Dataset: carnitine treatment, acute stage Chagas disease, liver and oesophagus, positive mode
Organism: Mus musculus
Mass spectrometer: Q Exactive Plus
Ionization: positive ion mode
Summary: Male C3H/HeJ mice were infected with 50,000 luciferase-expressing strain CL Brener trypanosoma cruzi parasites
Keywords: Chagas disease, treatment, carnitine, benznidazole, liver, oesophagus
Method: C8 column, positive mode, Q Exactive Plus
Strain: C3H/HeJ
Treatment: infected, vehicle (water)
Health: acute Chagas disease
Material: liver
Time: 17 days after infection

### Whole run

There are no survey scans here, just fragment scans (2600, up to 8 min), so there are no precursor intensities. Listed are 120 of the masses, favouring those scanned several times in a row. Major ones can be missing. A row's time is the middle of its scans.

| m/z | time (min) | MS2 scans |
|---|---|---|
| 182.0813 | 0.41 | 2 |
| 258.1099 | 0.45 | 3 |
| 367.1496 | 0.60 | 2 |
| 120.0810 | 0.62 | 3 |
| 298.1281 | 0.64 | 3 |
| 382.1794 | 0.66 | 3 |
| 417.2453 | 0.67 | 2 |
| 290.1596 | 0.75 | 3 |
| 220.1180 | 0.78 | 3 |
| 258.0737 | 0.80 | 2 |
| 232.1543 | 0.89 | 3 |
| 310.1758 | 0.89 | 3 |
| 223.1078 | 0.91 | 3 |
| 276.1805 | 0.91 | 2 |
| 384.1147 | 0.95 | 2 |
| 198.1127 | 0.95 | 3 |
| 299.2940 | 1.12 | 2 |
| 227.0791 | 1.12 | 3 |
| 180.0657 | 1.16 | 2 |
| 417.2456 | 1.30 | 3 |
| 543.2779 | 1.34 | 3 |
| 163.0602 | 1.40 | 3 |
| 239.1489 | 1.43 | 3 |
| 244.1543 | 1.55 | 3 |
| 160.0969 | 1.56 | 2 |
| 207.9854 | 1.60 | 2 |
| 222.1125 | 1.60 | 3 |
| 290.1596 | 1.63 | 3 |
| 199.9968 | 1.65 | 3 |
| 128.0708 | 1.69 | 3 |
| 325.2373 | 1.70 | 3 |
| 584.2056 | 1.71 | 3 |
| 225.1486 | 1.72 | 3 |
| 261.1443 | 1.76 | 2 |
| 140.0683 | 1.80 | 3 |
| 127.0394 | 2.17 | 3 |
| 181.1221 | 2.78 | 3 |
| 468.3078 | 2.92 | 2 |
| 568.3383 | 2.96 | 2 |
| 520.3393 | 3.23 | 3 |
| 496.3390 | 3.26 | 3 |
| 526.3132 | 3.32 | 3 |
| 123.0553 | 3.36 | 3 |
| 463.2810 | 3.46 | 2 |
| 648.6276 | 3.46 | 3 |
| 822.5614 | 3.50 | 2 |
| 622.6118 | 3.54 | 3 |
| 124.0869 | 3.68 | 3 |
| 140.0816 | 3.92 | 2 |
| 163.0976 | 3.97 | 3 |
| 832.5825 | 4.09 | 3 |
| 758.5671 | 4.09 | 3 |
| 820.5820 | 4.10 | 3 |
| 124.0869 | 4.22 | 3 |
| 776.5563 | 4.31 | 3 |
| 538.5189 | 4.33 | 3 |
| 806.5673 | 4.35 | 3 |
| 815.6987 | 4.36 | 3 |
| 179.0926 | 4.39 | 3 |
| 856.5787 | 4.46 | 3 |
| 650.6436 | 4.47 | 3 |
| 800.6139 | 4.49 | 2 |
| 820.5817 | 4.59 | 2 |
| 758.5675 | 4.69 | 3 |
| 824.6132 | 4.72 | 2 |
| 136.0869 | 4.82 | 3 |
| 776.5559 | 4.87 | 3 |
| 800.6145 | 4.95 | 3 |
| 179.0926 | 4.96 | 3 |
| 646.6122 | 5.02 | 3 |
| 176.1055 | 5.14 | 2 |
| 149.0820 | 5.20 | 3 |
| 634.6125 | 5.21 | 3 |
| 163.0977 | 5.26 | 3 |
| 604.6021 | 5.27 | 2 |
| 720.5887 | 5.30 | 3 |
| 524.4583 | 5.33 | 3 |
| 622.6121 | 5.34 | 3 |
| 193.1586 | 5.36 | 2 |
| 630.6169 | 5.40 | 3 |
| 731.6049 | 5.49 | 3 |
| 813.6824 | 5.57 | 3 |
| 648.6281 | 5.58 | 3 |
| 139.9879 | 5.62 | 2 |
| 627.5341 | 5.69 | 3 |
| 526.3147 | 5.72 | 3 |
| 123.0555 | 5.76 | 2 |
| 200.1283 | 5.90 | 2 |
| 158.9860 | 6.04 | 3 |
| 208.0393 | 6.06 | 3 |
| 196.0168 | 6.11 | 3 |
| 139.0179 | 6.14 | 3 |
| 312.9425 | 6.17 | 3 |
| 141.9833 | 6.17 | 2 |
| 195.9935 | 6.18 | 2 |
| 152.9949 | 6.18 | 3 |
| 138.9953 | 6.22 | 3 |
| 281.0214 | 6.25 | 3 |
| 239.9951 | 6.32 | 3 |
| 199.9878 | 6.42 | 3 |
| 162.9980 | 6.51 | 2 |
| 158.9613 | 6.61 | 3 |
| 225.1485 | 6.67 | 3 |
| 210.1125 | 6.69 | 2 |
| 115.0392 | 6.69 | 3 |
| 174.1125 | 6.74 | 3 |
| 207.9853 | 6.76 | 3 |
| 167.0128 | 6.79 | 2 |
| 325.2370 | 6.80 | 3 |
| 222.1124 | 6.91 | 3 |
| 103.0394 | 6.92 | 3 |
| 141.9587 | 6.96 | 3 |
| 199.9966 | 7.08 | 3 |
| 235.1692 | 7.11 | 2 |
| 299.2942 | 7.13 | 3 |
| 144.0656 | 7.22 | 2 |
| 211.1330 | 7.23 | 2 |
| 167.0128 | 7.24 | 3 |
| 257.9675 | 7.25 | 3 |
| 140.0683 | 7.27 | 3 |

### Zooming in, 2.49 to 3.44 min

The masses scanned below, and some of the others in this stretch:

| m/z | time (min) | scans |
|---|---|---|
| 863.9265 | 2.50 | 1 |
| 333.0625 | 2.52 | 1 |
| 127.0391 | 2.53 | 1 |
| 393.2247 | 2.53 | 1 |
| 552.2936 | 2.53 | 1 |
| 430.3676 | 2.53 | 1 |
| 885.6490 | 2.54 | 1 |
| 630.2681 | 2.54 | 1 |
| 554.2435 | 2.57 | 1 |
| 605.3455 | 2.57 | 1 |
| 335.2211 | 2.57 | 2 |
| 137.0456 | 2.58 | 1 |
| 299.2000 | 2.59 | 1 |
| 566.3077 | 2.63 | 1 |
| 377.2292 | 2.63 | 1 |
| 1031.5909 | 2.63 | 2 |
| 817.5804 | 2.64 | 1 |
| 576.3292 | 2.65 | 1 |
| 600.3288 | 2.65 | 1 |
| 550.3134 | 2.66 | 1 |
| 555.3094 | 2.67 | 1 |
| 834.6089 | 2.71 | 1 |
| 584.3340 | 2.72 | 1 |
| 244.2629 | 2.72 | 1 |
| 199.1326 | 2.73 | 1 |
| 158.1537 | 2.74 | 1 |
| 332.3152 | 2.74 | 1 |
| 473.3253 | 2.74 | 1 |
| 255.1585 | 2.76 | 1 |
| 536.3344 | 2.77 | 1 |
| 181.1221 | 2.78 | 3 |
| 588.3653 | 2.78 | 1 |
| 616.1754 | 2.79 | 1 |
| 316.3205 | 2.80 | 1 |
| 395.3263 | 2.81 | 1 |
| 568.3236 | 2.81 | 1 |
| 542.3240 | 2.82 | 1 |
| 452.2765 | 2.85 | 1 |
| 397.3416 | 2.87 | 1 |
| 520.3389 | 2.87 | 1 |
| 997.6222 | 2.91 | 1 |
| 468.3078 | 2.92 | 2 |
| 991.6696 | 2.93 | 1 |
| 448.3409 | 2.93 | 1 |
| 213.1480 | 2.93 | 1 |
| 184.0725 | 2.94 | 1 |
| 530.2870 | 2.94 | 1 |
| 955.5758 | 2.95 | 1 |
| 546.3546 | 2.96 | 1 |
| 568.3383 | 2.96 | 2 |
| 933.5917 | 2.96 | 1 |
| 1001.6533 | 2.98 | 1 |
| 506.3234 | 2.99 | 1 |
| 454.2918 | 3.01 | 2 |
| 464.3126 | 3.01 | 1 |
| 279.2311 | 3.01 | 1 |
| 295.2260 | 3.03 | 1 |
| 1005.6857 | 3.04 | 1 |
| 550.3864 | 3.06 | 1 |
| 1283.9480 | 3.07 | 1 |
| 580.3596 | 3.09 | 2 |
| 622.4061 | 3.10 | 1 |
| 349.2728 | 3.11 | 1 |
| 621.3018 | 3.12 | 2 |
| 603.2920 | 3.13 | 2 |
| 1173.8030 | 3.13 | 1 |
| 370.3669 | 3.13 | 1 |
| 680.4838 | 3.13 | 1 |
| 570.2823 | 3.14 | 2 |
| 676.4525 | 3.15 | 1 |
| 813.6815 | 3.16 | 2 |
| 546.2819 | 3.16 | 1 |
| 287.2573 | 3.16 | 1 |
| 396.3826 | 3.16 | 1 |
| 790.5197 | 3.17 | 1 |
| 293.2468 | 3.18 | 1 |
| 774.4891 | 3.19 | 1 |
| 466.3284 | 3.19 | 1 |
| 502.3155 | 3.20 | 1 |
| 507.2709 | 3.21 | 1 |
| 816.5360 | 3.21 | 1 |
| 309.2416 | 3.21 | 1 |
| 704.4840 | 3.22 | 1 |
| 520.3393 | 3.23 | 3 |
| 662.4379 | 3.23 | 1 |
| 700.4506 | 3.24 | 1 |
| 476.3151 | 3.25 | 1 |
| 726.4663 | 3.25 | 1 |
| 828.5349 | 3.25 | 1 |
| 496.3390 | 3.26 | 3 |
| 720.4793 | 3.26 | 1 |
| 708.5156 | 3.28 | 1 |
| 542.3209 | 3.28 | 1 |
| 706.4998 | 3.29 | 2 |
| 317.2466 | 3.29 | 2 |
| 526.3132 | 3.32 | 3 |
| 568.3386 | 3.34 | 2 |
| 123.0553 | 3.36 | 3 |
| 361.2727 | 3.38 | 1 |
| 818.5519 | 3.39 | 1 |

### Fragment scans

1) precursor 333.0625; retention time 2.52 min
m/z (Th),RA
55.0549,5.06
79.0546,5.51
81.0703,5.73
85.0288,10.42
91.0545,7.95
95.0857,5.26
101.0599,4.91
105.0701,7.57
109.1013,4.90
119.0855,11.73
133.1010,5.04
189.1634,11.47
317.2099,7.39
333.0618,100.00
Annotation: Low-mass fragments fit 133.1010 C10H13+, 119.0855 C9H11+, 109.1013 C8H13+, 105.0701 C8H9+, 95.0857 C7H11+, 91.0545 C7H7+, 85.0288 C4H5O2+, 81.0703 C6H9+, 79.0546 C6H7+, 55.0549 C4H7+. Possible markers: 91.0545 (benzyl or tropylium). No confident formula. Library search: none.

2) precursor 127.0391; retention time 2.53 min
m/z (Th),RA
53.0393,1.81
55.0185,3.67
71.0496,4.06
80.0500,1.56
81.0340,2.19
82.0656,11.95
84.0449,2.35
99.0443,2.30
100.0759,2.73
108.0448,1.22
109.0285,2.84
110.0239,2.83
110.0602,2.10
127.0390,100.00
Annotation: Best ion formula, uncertain: C6H7O3+.

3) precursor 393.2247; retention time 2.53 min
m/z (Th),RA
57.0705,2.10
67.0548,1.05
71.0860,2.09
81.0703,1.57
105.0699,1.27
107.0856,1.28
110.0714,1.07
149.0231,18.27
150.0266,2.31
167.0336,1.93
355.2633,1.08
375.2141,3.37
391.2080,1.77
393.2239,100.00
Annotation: [M+Na]+ of C20H34O6; best candidate, uncertain: 6-keto-PGF1a, CCCCCC(O)C=CC1C(O)CC(O)C1CC(=O)CCCCC(=O)O. Class: Fatty Acyls. This scan alone may not settle the call.
Peaks: 57.0705 = C4H9+ | 67.0548 = C5H7+ | 71.0860 = C5H11+ | 81.0703 = C6H9+ | 105.0699 = C8H9+ | 107.0856 = C8H11+ | 149.0231 = C8H5O3+ | 167.0336 = C8H7O4+ | 375.2141 = C20H32NaO5+ (H2O lost) | 393.2239 = precursor
Ranked candidates for C20H34O6 [M+Na]+: 6-keto-PGF1a, CCCCCC(O)C=CC1C(O)CC(O)C1CC(=O)CCCCC(=O)O, p=0.58 | TXB2, CCCCCC(O)C=CC1OC(O)CC(O)C1CC=CCCCC(=O)O, p=0.10 | 19R-Hydroxy-PGE1, CC(O)CCCC(O)C=CC1C(O)CC(=O)C1CCCCCCC(=O)O, p=0.05 | none of these, p=0.27

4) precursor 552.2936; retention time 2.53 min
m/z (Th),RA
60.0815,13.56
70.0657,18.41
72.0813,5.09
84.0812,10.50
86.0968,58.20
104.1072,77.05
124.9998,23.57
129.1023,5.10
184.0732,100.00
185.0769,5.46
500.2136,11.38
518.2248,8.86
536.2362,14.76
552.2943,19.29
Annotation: Low-mass fragments fit 104.1072 C5H14NO+, 86.0968 C5H12N+, 84.0812 C5H10N+, 72.0813 C4H10N+, 70.0657 C4H8N+, 60.0815 C3H10N+. Possible markers: 104.1072 (choline), 70.0657 (proline immonium). No confident formula. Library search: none.

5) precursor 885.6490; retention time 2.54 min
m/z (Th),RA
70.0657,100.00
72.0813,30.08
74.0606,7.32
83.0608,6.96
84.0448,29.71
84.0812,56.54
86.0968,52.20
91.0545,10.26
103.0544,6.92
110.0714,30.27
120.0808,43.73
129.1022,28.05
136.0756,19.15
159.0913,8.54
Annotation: Low-mass fragments fit 159.0913 C10H11N2+, 120.0808 C8H10N+, 110.0714 C5H8N3+, 103.0544 C8H7+, 91.0545 C7H7+, 86.0968 C5H12N+, 84.0812 C5H10N+, 84.0448 C4H6NO+, 83.0608 C4H7N2+, 74.0606 C3H8NO+, 72.0813 C4H10N+, 70.0657 C4H8N+. Possible markers: 120.0808 (phenylalanine immonium), 110.0714 (histidine immonium), 86.0968 (leucine or isoleucine immonium). No confident formula. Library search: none.

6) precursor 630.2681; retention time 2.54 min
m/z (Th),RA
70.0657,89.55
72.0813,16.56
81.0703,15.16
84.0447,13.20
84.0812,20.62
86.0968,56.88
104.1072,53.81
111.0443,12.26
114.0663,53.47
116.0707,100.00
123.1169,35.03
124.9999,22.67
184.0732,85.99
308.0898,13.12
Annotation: Low-mass fragments fit 123.1169 C9H15+, 116.0707 C5H10NO2+, 114.0663 C4H8N3O+, 111.0443 C6H7O2+, 104.1072 C5H14NO+, 86.0968 C5H12N+, 84.0812 C5H10N+, 84.0447 C4H6NO+, 81.0703 C6H9+, 72.0813 C4H10N+, 70.0657 C4H8N+. Possible markers: 104.1072 (choline), 84.0812 (lysine or pipecolate immonium), 70.0657 (proline immonium). No confident formula. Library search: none.

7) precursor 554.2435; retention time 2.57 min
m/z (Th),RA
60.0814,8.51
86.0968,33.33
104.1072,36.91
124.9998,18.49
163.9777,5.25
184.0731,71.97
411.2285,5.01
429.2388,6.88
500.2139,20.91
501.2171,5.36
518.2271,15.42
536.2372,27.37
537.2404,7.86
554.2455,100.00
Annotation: Neutral losses: 3 H2O to 500.2139. Low-mass fragments fit 104.1072 C5H14NO+, 86.0968 C5H12N+, 60.0814 C3H10N+. Possible markers: 104.1072 (choline). No confident formula. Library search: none.

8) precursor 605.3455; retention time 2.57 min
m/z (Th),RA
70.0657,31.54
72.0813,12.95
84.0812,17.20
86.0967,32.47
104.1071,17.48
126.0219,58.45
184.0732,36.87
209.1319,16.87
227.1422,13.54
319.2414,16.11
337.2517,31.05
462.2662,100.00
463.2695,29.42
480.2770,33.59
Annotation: Low-mass fragments fit 104.1071 C5H14NO+, 86.0967 C5H12N+, 84.0812 C5H10N+, 72.0813 C4H10N+, 70.0657 C4H8N+. Possible markers: 104.1071 (choline), 84.0812 (lysine or pipecolate immonium), 70.0657 (proline immonium). No confident formula. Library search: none.

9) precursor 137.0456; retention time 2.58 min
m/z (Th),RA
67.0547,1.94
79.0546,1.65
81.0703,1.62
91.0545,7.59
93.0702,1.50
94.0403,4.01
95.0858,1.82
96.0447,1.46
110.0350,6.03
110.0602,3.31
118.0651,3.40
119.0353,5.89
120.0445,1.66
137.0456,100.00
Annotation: C5H5N4O+; most likely C5H4N4O as [M+H]+. No structure assigned.

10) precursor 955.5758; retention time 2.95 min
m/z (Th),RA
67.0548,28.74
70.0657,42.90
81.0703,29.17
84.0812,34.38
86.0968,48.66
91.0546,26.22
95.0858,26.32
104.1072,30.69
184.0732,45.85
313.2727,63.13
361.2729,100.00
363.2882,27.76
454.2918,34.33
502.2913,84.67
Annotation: Best ion formula, uncertain: C46H89N2O14P2+. This ion alone may not settle the call.
Peaks: 67.0548 = C5H7+ | 70.0657 = C4H8N+ | 81.0703 = C6H9+ | 84.0812 = C5H10N+ | 86.0968 = C5H12N+ | 91.0546 = C7H7+ | 95.0858 = C7H11+ | 104.1072 = C5H14NO+ | 184.0732 = C5H15NO4P+ | 313.2727 = C19H37O3+ | 361.2729 = C23H37O3+ | 363.2882 = C23H39O3+

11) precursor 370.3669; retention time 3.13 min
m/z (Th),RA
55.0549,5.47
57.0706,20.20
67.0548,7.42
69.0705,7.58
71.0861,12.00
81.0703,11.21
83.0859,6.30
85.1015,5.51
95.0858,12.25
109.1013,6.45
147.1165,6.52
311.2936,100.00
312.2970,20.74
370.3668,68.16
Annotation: [M]+ of C23H48NO2; probably Choline stearate, CCCCCCCCCCCCCCCCCC(=O)OCC[N+](C)(C)C or a near isomer. Class: Organonitrogen compounds.
Peaks: 55.0549 = C4H7+ | 57.0706 = C4H9+ | 67.0548 = C5H7+ | 69.0705 = C5H9+ | 71.0861 = C5H11+ | 81.0703 = C6H9+ | 83.0859 = C6H11+ | 85.1015 = C6H13+ | 95.0858 = C7H11+ | 109.1013 = C8H13+ | 147.1165 = C11H15+ | 311.2936 = C20H39O2+ (C3H9N lost) | 370.3668 = precursor

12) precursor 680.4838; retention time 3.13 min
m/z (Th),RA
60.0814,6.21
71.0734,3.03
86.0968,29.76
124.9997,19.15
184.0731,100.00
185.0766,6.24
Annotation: Best ion formula, uncertain: C35H71NO9P+. Class: Glycerophospholipids.
Peaks: 60.0814 = C3H10N+ | 86.0968 = C5H12N+ | 124.9997 = C2H6O4P+ | 184.0731 = C5H15NO4P+

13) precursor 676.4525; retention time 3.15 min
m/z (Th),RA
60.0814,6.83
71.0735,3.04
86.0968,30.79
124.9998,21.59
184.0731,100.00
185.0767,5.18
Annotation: Best ion formula, uncertain: C35H67NO9P+.
Peaks: 60.0814 = C3H10N+ | 86.0968 = C5H12N+ | 124.9998 = C2H6O4P+ | 184.0731 = C5H15NO4P+

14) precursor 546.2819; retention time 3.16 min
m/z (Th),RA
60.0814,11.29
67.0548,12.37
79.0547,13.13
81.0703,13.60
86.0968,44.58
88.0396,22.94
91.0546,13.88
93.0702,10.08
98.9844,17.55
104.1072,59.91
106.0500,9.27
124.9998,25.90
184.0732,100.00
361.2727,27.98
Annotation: Best ion formula, uncertain: C26H45NO9P+. This spectrum alone may not be enough to confirm it.
Peaks: 60.0814 = C3H10N+ | 67.0548 = C5H7+ | 79.0547 = C6H7+ | 81.0703 = C6H9+ | 86.0968 = C5H12N+ | 88.0396 = C3H6NO2+ | 91.0546 = C7H7+ | 93.0702 = C7H9+ | 98.9844 = H4O4P+ | 104.1072 = C5H14NO+ | 106.0500 = C3H8NO3+ | 124.9998 = C2H6O4P+ | 184.0732 = C5H15NO4P+ | 361.2727 = C23H37O3+

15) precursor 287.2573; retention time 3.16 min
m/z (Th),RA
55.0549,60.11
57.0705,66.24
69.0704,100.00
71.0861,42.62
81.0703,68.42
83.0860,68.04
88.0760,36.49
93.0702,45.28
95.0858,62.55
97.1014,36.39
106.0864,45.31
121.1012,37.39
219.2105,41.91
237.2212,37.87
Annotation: Low-mass fragments fit 97.1014 C7H13+, 83.0860 C6H11+, 81.0703 C6H9+, 71.0861 C5H11+, 69.0704 C5H9+, 57.0705 C4H9+, 55.0549 C4H7+. No confident formula. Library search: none.

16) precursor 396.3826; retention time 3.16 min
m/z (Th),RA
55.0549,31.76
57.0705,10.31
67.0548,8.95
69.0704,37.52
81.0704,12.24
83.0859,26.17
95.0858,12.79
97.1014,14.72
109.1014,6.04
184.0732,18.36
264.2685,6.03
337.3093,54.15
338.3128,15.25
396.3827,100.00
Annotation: Neutral losses: C3H9N to 337.3093. Tentative formulas, best first: C25H50NO2+, score 0.81. The first would be C25H49NO2 as [M+H]+. If C25H50NO2+: assigned ions: 337.3093 C22H41O2+, 264.2685 C18H34N+, 109.1014 C8H13+, 97.1014 C7H13+, 95.0858 C7H11+, 83.0859 C6H11+, 81.0704 C6H9+, 69.0704 C5H9+, 67.0548 C5H7+, 57.0705 C4H9+, 55.0549 C4H7+. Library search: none.

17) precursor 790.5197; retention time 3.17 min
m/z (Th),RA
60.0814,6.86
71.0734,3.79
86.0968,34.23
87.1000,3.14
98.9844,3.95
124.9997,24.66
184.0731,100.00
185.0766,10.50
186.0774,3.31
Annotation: Best ion formula, uncertain: C41H77NO11P+.
Peaks: 60.0814 = C3H10N+ | 86.0968 = C5H12N+ | 124.9997 = C2H6O4P+ | 184.0731 = C5H15NO4P+
Ranked candidates for C41H77NO11P [M+H]+: CCCCCCCCCCCCCCC(=O)OCC(COP(=O)(O)OCC[N+](C)(C)C)OC(=O)CC=CCC1C(O)CC(O)C1C=CC(O)CCCCC, p=0.10 | CCCCCCCCCCCCCCC(=O)OC(COC(=O)CC=CCC1C(O)CC(O)C1C=CC(O)CCCCC)COP(=O)(O)OCC[N+](C)(C)C, p=0.08 | CCCCCCCCCCCCCCCC(=O)OCC(COP(=O)(O)OCC[N+](C)(C)C)OC(=O)CCCCCCCC(C=CC=O)OC1CCCCO1, p=0.05 | none of these, p=0.77

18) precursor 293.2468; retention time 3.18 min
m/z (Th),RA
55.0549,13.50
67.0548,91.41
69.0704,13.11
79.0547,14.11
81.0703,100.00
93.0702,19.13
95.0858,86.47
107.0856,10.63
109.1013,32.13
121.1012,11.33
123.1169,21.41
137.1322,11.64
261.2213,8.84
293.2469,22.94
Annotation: A weak lead: FA 18:3 methyl ester, C19H32O2, [M+H]+.
Peaks: 55.0549 = C4H7+ | 67.0548 = C5H7+ | 69.0704 = C5H9+ | 79.0547 = C6H7+ | 81.0703 = C6H9+ | 93.0702 = C7H9+ | 95.0858 = C7H11+ | 107.0856 = C8H11+ | 109.1013 = C8H13+ | 121.1012 = C9H13+ | 123.1169 = C9H15+ | 137.1322 = C10H17+ | 261.2213 = C18H29O+ (CH4O lost) | 293.2469 = precursor

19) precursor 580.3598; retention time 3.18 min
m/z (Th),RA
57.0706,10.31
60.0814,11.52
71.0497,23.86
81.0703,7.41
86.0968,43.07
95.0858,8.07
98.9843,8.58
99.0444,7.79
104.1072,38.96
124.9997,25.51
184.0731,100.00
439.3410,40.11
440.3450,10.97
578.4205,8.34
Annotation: Best ion formula, uncertain: C28H55NO9P+. Class: Glycerophospholipids.
Peaks: 57.0706 = C4H9+ | 60.0814 = C3H10N+ | 71.0497 = C4H7O+ | 81.0703 = C6H9+ | 86.0968 = C5H12N+ | 95.0858 = C7H11+ | 98.9843 = H4O4P+ | 99.0444 = C5H7O2+ | 104.1072 = C5H14NO+ | 124.9997 = C2H6O4P+ | 184.0731 = C5H15NO4P+ | 439.3410 = C26H47O5+

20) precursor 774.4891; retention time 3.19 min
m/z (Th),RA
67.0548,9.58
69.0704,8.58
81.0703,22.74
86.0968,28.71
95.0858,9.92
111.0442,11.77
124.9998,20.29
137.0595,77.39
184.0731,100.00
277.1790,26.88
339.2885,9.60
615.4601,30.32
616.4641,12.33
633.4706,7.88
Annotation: Low-mass fragments fit 95.0858 C7H11+, 86.0968 C5H12N+, 81.0703 C6H9+, 69.0704 C5H9+, 67.0548 C5H7+. No confident formula. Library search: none.

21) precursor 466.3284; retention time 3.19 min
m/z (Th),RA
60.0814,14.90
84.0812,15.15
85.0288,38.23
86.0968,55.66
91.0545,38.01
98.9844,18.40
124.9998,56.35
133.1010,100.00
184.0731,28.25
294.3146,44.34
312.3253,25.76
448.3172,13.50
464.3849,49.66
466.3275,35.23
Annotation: Probably LPE O-18:1, C23H48NO6P, as [M+H]+. This scan alone may not settle the call.
Peaks: 60.0814 = C3H10N+ | 84.0812 = C5H10N+ | 85.0288 = C4H5O2+ | 86.0968 = C5H12N+ | 91.0545 = C7H7+ | 98.9844 = H4O4P+ | 124.9998 = C2H6O4P+ | 133.1010 = C10H13+ | 184.0731 = C5H15NO4P+ | 294.3146 = C20H40N+ | 312.3253 = C20H42NO+ | 448.3172 = C23H47NO5P+ (H2O lost) | 466.3275 = precursor

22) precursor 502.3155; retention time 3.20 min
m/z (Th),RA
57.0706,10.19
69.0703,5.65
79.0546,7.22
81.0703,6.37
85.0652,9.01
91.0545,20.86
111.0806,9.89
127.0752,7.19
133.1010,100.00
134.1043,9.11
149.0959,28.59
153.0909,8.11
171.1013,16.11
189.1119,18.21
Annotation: C29H40O6, [M+NH4]+: CCCc1ccc(C2OC(C(O)CO)C3OC(c4ccc(CCC)cc4)OC(CCC)C3O2)cc1 or an isomer (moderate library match). Compound class: Benzene and substituted derivatives.
Peaks: 79.0546 = C6H7+ | 85.0652 = C5H9O+ | 91.0545 = C7H7+ | 133.1010 = C10H13+ | 149.0959 = C10H13O+ | 153.0909 = C9H13O2+ | 171.1013 = C9H15O3+ | 189.1119 = C9H17O4+

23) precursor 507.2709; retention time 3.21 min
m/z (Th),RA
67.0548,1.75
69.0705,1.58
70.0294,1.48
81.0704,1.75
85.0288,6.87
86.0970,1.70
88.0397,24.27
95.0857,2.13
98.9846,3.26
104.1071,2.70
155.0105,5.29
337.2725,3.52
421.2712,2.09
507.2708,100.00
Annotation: Elutes with scan 22, and together they fit one molecule, C29H40O6, as [M+NH4]+ there and [M+Na]+ here. The ion is then C29H40NaO6+.

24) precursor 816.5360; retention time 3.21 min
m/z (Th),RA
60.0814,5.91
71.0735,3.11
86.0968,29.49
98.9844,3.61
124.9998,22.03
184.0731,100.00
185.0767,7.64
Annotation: Low-mass fragments fit 86.0968 C5H12N+, 60.0814 C3H10N+. No confident formula. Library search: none.

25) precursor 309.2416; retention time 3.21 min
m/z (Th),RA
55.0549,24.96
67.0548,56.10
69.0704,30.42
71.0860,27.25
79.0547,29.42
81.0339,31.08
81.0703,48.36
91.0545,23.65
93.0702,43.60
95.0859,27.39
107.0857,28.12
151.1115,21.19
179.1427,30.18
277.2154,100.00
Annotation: A weak lead: FA 18:3;O methyl ester, C19H32O3, [M+H]+.
Peaks: 55.0549 = C4H7+ | 67.0548 = C5H7+ | 69.0704 = C5H9+ | 71.0860 = C5H11+ | 79.0547 = C6H7+ | 81.0339 = C5H5O+ | 81.0703 = C6H9+ | 91.0545 = C7H7+ | 93.0702 = C7H9+ | 95.0859 = C7H11+ | 107.0857 = C8H11+ | 151.1115 = C10H15O+ | 179.1427 = C12H19O+ | 277.2154 = C18H29O2+ (CH4O lost)

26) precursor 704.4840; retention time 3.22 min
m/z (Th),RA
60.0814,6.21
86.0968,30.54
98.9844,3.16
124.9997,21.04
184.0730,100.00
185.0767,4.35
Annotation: Low-mass fragments fit 86.0968 C5H12N+, 60.0814 C3H10N+. No confident formula. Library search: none.

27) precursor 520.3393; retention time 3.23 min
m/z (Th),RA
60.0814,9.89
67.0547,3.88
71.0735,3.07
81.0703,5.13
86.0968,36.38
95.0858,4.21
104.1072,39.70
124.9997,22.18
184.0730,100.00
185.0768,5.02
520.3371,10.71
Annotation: Fragments are those of a lysophosphatidylcholine. Mass fits LPC 18:2, C26H50NO7P, as [M+H]+. The chain is known only by its carbons and double bonds.
Peaks: 60.0814 = C3H10N+ | 81.0703 = C6H9+ | 86.0968 = C5H12N+ | 95.0858 = C7H11+ | 104.1072 = C5H14NO+ | 124.9997 = C2H6O4P+ | 184.0730 = C5H15NO4P+ | 520.3371 = precursor

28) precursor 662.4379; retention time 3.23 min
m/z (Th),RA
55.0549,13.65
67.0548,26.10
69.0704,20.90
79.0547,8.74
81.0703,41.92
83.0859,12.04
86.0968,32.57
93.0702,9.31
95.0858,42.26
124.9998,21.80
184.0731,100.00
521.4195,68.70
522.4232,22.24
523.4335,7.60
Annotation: Best ion formula, uncertain: C34H65NO9P+.
Peaks: 55.0549 = C4H7+ | 67.0548 = C5H7+ | 69.0704 = C5H9+ | 79.0547 = C6H7+ | 81.0703 = C6H9+ | 83.0859 = C6H11+ | 86.0968 = C5H12N+ | 93.0702 = C7H9+ | 95.0858 = C7H11+ | 124.9998 = C2H6O4P+ | 184.0731 = C5H15NO4P+ | 521.4195 = C32H57O5+

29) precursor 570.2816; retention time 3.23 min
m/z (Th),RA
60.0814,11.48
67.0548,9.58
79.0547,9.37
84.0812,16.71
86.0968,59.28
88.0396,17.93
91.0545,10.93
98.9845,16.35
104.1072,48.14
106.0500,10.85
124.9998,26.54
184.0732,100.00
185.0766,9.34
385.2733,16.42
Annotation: A weak lead: LPS 22:6, C28H44NO9P, [M+H]+. This scan alone may not settle the call.
Peaks: 60.0814 = C3H10N+ | 67.0548 = C5H7+ | 79.0547 = C6H7+ | 84.0812 = C5H10N+ | 86.0968 = C5H12N+ | 88.0396 = C3H6NO2+ | 91.0545 = C7H7+ | 98.9845 = H4O4P+ | 104.1072 = C5H14NO+ | 106.0500 = C3H8NO3+ | 124.9998 = C2H6O4P+ | 184.0732 = C5H15NO4P+

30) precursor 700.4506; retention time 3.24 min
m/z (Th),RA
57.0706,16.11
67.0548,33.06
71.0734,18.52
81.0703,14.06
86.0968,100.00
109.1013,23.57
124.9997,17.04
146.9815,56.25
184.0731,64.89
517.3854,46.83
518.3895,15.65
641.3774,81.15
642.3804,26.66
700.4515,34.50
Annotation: Probably PC 27:1;O, C35H68NO9P, as [M+Na]+.
Peaks: 57.0706 = C4H9+ | 67.0548 = C5H7+ | 81.0703 = C6H9+ | 86.0968 = C5H12N+ | 109.1013 = C8H13+ | 146.9815 = C2H5NaO4P+ | 517.3854 = C30H54NaO5+ | 641.3774 = C32H59NaO9P+ (C3H9N lost) | 700.4515 = precursor

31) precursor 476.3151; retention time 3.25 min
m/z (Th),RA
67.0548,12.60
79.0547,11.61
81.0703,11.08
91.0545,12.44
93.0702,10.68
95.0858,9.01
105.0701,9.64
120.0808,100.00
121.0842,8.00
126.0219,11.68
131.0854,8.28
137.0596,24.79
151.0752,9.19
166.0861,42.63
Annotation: A weak lead: FA 22:6 amide of phenylalanine, C31H41NO3, [M+H]+.
Peaks: 67.0548 = C5H7+ | 79.0547 = C6H7+ | 81.0703 = C6H9+ | 91.0545 = C7H7+ | 93.0702 = C7H9+ | 95.0858 = C7H11+ | 105.0701 = C8H9+ | 120.0808 = C8H10N+ | 131.0854 = C10H11+ | 137.0596 = C8H9O2+ | 151.0752 = C9H11O2+ | 166.0861 = C9H12NO2+

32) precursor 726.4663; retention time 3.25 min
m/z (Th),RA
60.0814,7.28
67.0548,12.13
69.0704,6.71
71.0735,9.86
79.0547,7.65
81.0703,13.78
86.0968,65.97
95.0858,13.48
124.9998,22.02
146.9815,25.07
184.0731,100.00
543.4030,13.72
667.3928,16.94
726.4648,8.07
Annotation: Neutral losses: C3H9N to 667.3928. Low-mass fragments fit 95.0858 C7H11+, 86.0968 C5H12N+, 81.0703 C6H9+, 79.0547 C6H7+, 69.0704 C5H9+, 67.0548 C5H7+, 60.0814 C3H10N+. No confident formula. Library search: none.

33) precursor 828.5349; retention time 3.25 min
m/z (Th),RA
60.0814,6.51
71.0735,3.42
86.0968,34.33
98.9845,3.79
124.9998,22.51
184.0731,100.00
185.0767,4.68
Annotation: Best ion formula, uncertain: C44H79NO11P+. Class: Glycerophospholipids.
Peaks: 60.0814 = C3H10N+ | 86.0968 = C5H12N+ | 124.9998 = C2H6O4P+ | 184.0731 = C5H15NO4P+

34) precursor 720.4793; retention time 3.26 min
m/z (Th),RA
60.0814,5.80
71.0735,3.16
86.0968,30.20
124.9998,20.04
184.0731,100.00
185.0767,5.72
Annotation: Best ion formula, uncertain: C37H71NO10P+. Class: Glycerophospholipids.
Peaks: 60.0814 = C3H10N+ | 86.0968 = C5H12N+ | 124.9998 = C2H6O4P+ | 184.0731 = C5H15NO4P+

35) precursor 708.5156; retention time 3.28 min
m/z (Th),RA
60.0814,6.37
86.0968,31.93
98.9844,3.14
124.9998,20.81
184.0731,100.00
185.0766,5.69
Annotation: Best ion formula, uncertain: C37H75NO9P+. Class: Glycerophospholipids.
Peaks: 60.0814 = C3H10N+ | 86.0968 = C5H12N+ | 124.9998 = C2H6O4P+ | 184.0731 = C5H15NO4P+
Ranked candidates for C37H75NO9P [M]+: CCCCCCCCCCCCCCCC(=O)OCC(COP(=O)(O)OCC[N+](C)(C)C)OC(=O)CCCCCCCCCCCOC, p=0.09 | none of these, p=0.91

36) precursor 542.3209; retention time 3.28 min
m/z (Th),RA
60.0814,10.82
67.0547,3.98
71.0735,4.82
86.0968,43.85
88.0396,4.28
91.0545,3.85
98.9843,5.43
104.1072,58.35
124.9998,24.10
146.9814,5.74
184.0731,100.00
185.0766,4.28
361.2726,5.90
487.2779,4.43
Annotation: Comes out with scan 27, and the two masses fit one molecule, C26H50NO7P, as [M+H]+ there and [M+Na]+ here. Going by this scan only: Probably LPC 20:5, C28H48NO7P, as [M+H]+.
Peaks: 60.0814 = C3H10N+ | 86.0968 = C5H12N+ | 88.0396 = C3H6NO2+ | 98.9843 = H4O4P+ | 104.1072 = C5H14NO+ | 124.9998 = C2H6O4P+ | 184.0731 = C5H15NO4P+ | 361.2726 = C23H37O3+

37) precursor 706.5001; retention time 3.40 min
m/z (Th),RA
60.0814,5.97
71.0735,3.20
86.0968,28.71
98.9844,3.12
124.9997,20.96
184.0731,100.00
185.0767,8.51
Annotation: Low-mass fragments fit 86.0968 C5H12N+, 60.0814 C3H10N+. No confident formula. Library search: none.

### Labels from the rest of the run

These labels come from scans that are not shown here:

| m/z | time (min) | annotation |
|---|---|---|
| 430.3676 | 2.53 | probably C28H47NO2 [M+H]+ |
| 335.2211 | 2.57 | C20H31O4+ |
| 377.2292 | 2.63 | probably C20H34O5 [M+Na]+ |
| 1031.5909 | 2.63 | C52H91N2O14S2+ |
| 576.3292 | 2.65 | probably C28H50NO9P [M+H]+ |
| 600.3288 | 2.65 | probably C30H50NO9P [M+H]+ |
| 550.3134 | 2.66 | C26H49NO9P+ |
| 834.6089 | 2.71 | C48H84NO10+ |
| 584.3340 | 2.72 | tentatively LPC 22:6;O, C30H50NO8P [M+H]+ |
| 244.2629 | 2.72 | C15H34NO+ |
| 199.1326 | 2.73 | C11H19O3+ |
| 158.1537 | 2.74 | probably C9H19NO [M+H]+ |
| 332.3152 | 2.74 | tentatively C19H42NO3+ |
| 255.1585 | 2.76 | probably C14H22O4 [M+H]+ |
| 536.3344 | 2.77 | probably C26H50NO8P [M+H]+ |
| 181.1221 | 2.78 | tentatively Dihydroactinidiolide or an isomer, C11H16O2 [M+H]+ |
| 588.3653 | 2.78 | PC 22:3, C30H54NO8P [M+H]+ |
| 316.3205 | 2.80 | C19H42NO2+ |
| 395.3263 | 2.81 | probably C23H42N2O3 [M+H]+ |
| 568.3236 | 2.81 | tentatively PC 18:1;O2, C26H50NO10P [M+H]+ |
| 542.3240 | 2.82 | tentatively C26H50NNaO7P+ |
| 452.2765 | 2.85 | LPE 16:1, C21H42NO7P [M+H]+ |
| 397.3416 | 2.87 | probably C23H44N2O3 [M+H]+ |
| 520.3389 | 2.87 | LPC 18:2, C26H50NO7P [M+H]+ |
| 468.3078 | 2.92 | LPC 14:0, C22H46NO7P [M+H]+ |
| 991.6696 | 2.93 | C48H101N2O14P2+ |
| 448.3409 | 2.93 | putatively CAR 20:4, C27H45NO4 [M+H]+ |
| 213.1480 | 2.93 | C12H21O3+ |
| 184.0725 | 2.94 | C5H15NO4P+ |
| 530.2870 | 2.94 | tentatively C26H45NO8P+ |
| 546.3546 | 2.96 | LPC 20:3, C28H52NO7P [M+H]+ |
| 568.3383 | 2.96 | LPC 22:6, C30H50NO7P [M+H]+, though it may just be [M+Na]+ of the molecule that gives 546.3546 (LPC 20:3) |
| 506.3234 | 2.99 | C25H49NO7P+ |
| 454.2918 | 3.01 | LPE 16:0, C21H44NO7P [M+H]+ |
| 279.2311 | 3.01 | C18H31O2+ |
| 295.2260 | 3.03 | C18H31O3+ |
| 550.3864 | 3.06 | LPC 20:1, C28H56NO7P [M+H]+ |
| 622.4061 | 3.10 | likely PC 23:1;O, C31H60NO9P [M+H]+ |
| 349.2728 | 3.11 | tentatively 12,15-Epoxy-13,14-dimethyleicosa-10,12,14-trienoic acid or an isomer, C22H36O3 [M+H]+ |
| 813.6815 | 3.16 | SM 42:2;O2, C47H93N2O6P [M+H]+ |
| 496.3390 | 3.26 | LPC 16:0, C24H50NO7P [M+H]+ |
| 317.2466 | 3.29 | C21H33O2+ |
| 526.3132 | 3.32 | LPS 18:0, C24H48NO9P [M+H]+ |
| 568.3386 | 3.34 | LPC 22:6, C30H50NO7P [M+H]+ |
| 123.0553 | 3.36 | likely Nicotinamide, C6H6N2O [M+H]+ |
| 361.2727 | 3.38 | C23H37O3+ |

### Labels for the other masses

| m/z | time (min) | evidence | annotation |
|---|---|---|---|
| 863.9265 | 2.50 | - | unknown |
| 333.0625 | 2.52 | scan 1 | unknown |
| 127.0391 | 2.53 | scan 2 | tentatively C6H7O3+ |
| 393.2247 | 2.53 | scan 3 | tentatively 6-keto-PGF1a, C20H34O6 [M+Na]+ |
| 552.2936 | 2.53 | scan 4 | unknown |
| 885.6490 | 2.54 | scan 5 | unknown |
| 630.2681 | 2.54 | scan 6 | unknown |
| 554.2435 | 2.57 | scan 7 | unknown |
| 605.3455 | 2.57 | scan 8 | unknown |
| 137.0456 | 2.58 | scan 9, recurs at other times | probably C5H4N4O [M+H]+ (perhaps background, or a peak's tail) |
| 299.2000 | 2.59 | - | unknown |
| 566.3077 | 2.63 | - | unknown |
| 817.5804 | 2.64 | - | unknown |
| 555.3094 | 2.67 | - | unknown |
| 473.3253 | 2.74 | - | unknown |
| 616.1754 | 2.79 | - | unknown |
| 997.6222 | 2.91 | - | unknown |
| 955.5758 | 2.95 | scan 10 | tentatively C46H89N2O14P2+ |
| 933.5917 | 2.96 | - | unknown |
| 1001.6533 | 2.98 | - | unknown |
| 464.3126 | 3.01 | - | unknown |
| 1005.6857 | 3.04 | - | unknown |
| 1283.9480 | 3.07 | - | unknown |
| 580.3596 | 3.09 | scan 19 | tentatively C28H55NO9P+ |
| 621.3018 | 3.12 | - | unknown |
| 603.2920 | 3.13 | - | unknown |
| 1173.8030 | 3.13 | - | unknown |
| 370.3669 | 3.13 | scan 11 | likely Choline stearate or an isomer, C23H48NO2 [M]+ |
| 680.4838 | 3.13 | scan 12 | tentatively C35H71NO9P+ |
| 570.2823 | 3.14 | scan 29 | tentatively LPS 22:6, C28H44NO9P [M+H]+ |
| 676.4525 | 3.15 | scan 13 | tentatively C35H67NO9P+ |
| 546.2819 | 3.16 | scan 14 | tentatively C26H45NO9P+ |
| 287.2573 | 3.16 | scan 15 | unknown |
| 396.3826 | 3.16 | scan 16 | unknown |
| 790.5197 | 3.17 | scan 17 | tentatively C41H77NO11P+ |
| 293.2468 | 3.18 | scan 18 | tentatively FA 18:3 methyl ester, C19H32O2 [M+H]+ |
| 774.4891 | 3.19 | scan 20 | unknown |
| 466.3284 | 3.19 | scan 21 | likely LPE O-18:1, C23H48NO6P [M+H]+ |
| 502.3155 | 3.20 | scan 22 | tentatively CCCc1ccc(C2OC(C(O)CO)C3OC(c4ccc(CCC)cc4)OC(CCC)C3O2)cc1 or an isomer, C29H40O6 [M+NH4]+ |
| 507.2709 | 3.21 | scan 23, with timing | probably [M+Na]+ of the molecule that gives 502.3155 (C29H40O6) |
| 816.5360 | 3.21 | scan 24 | unknown |
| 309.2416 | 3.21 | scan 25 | tentatively FA 18:3;O methyl ester, C19H32O3 [M+H]+ |
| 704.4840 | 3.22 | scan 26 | unknown |
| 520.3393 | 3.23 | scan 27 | LPC 18:2, C26H50NO7P [M+H]+ |
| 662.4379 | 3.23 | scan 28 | tentatively C34H65NO9P+ |
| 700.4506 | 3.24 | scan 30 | likely PC 27:1;O, C35H68NO9P [M+Na]+ |
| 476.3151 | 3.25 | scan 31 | tentatively FA 22:6 amide of phenylalanine, C31H41NO3 [M+H]+ |
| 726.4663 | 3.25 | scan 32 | unknown |
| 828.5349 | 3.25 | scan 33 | tentatively C44H79NO11P+ |
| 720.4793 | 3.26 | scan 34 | tentatively C37H71NO10P+ |
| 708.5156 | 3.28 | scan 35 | tentatively C37H75NO9P+ |
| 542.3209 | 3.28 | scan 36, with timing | likely LPC 20:5, C28H48NO7P [M+H]+, though it may just be [M+Na]+ of the molecule that gives 520.3393 (LPC 18:2) |
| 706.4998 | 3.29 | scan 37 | unknown |
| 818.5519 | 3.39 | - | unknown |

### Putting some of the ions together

- At 3.20 min, 2 masses probably come from one molecule, tentatively CCCc1ccc(C2OC(C(O)CO)C3OC(c4ccc(CCC)cc4)OC(CCC)C3O2)cc1 or an isomer (C29H40O6): 502.3155 [M+NH4]+ and 507.2709 [M+Na]+.